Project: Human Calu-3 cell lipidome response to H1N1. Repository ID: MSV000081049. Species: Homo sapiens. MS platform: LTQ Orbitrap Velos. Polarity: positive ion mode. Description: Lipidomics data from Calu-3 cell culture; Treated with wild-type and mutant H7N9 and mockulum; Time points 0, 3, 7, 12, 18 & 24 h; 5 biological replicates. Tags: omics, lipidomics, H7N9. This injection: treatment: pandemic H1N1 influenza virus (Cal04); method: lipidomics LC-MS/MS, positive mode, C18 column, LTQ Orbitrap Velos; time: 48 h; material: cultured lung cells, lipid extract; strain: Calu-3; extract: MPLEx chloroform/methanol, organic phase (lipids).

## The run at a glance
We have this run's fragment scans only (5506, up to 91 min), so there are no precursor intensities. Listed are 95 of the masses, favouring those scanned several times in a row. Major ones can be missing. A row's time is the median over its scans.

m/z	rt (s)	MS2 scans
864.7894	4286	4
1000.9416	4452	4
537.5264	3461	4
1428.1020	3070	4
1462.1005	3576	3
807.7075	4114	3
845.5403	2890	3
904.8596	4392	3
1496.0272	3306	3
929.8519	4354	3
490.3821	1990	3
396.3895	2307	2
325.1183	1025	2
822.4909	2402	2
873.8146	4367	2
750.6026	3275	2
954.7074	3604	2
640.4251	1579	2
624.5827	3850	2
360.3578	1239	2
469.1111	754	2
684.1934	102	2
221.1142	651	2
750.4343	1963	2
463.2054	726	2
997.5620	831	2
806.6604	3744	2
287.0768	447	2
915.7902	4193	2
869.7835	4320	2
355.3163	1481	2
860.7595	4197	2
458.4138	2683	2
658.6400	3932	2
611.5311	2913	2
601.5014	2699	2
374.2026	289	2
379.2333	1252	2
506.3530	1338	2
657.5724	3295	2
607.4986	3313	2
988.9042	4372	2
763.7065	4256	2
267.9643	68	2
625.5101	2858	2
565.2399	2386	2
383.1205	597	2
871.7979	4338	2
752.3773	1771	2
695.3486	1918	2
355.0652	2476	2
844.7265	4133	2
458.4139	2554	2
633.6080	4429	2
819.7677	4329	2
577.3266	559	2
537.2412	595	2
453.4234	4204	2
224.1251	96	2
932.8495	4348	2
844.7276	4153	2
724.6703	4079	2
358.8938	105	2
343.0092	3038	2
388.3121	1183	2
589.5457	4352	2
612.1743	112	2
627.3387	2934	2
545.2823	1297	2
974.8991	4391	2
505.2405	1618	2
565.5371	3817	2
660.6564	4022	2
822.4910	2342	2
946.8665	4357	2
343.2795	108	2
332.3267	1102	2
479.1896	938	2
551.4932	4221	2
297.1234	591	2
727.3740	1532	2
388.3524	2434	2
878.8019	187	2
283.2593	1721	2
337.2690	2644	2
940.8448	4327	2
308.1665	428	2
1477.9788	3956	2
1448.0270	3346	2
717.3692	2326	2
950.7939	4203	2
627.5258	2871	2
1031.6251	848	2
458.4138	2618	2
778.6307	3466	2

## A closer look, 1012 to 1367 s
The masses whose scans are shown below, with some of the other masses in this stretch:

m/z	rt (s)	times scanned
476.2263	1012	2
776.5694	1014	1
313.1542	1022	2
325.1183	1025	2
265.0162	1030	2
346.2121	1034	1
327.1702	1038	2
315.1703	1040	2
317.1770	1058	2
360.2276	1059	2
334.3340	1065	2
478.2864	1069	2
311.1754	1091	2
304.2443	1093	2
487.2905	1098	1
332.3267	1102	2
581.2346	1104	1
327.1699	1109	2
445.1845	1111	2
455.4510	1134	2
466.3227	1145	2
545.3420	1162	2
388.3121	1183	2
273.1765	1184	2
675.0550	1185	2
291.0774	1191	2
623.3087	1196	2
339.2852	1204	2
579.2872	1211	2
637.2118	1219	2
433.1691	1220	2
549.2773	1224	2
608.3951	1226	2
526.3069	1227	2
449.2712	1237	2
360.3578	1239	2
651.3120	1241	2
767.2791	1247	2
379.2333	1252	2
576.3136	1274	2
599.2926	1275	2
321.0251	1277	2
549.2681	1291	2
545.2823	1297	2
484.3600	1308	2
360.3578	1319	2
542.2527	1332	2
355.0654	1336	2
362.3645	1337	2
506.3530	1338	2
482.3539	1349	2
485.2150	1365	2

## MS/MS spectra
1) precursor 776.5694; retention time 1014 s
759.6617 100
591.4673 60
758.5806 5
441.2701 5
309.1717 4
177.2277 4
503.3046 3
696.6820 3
Ion formula probably C38H82NO14+. A better scan would help confirm this. Some main peaks are unassigned, so the spectrum may be mixed.

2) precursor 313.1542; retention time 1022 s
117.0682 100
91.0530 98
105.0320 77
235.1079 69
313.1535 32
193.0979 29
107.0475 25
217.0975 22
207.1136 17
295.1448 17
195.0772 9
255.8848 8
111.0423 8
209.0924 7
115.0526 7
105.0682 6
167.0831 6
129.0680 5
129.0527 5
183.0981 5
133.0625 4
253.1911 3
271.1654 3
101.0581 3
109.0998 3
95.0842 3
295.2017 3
Neutral losses: H2O to 295.1448, C6H6 to 235.1079.

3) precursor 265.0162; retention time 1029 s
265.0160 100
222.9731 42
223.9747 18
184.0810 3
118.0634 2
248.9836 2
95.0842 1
Reads as inorganic or metal-containing ion. (p = 0.80)

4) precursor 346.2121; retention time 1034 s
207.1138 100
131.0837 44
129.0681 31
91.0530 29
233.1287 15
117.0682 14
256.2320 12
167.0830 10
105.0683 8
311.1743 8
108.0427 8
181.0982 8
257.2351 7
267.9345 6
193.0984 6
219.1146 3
Assigned product ions: 311.1743 C19H23N2O2+, 233.1287 C13H17N2O2+, 207.1138 C11H15N2O2+. Ion formula probably C19H28N3O3+.

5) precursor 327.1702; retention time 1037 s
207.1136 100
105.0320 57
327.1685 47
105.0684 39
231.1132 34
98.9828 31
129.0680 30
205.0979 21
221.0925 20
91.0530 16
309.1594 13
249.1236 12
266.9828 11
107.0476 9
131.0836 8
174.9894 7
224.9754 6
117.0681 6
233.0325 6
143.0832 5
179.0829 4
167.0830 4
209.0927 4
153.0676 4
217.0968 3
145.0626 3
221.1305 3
Ion formula probably C19H23N2O3+. A better scan would help confirm this. (p = 0.74)

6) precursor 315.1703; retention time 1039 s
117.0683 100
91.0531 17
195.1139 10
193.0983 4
Candidate ion formulas, none certain: C14H29NaO4P+, score 0.09.

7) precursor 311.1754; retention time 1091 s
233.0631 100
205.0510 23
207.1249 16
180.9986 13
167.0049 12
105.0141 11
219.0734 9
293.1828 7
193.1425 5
Ion formula probably C19H23N2O2+. Some main peaks are unassigned, so the spectrum may be mixed.

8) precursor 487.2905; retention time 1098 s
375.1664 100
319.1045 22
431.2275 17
Candidate ion formulas, none certain: C26H47O4S2+, score 0.15. Neutral losses: C4H8 to 431.2275.

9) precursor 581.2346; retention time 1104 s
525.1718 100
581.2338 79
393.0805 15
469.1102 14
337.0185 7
Candidate ion formulas, none certain: C27H37N2O12+, score 0.23. Neutral losses: C4H8 to 525.1718.

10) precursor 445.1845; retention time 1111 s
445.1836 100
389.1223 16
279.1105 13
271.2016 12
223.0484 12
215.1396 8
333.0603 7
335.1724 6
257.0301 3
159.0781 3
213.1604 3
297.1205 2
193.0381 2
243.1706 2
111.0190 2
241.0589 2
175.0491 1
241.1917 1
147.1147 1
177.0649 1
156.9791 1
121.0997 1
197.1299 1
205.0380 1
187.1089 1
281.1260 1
Neutral losses: C4H8 to 389.1223. Fragments with one fitting formula: 111.0190 C4H3N2O2+.

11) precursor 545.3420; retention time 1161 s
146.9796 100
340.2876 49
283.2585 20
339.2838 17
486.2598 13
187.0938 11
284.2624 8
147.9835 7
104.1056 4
Ion formula probably C26H52NNaO7P+. The selected precursor is its M+1 isotope peak.

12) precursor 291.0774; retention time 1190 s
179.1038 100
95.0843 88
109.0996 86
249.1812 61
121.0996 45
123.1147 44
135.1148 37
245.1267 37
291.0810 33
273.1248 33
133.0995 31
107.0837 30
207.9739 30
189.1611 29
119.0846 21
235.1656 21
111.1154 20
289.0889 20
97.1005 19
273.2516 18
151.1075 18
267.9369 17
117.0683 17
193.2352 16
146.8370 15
No annotation.

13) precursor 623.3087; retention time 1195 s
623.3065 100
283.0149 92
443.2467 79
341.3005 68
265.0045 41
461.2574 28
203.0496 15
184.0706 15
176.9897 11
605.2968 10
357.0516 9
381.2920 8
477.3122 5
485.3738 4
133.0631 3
Neutral losses: H2O to 605.2968, C6H10O5 to 461.2574, C6H12O6 to 443.2467.

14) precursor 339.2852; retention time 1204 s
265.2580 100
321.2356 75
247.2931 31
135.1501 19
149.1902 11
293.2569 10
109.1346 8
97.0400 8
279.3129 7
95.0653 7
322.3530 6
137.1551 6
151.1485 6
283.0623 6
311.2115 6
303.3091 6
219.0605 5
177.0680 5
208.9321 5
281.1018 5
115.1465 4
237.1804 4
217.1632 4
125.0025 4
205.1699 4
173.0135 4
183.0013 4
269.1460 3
Fragments with one fitting formula: 151.1485 C11H19+, 97.0400 C4H5N2O+.

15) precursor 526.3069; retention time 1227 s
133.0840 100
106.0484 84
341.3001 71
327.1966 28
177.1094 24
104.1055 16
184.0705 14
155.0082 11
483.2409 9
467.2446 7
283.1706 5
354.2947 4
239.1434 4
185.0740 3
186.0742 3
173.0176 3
Ion formula probably C33H40N3O3+. A better scan would help confirm this.

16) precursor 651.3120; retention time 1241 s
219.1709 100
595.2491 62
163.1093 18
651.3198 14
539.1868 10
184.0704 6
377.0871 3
Candidate ion formulas, none certain: C35H48NaO10+, score 0.27. Neutral losses: C4H8 to 595.2491.

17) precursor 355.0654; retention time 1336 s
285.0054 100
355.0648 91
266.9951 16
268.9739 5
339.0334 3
Reads as siloxane background ion. (p = 0.95)

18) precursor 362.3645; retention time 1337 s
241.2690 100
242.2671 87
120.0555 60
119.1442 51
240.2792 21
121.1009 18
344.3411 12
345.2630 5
Fragments with one fitting formula: 121.1009 C9H13+, 120.0555 C6H6N3+.

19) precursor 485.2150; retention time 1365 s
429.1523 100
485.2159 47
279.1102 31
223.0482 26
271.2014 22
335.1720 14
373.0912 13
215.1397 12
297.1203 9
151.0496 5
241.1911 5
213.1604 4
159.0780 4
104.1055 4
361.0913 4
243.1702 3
Ion formula probably C25H34NaO8+. A better scan would help confirm this. (p = 0.69)

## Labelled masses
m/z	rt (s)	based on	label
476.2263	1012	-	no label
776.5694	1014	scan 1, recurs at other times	tentatively C38H82NO14+ (the spectrum may be mixed) (perhaps background, or a peak's tail)
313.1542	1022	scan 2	no label
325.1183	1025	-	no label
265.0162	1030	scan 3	probably an inorganic or metal-containing ion
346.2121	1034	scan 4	tentatively C19H28N3O3+
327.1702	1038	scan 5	tentatively C19H23N2O3+
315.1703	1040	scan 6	no label
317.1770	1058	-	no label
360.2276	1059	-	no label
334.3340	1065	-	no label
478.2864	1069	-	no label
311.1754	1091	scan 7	tentatively C19H23N2O2+ (the spectrum may be mixed)
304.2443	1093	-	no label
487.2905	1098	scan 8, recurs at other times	no label (perhaps background, or a peak's tail)
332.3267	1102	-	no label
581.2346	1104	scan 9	no label
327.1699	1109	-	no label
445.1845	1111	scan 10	no label
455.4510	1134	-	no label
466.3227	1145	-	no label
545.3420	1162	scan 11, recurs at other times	perhaps an isotope peak of C26H52NNaO7P+ (perhaps background, or a peak's tail)
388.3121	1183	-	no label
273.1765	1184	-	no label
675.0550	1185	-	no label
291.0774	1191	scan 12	no label
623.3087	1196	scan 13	no label
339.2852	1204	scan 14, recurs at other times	no label (perhaps background, or a peak's tail)
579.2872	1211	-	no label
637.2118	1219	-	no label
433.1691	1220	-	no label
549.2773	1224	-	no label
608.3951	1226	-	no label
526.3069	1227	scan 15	tentatively C33H40N3O3+
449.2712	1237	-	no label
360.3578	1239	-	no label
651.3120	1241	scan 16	no label
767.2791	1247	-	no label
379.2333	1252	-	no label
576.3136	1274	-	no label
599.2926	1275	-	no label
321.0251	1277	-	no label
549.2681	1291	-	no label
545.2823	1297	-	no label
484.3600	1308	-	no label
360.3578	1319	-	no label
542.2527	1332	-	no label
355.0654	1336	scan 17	probably a siloxane background ion
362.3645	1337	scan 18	no label
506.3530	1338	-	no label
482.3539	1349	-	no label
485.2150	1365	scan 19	tentatively C25H34NaO8+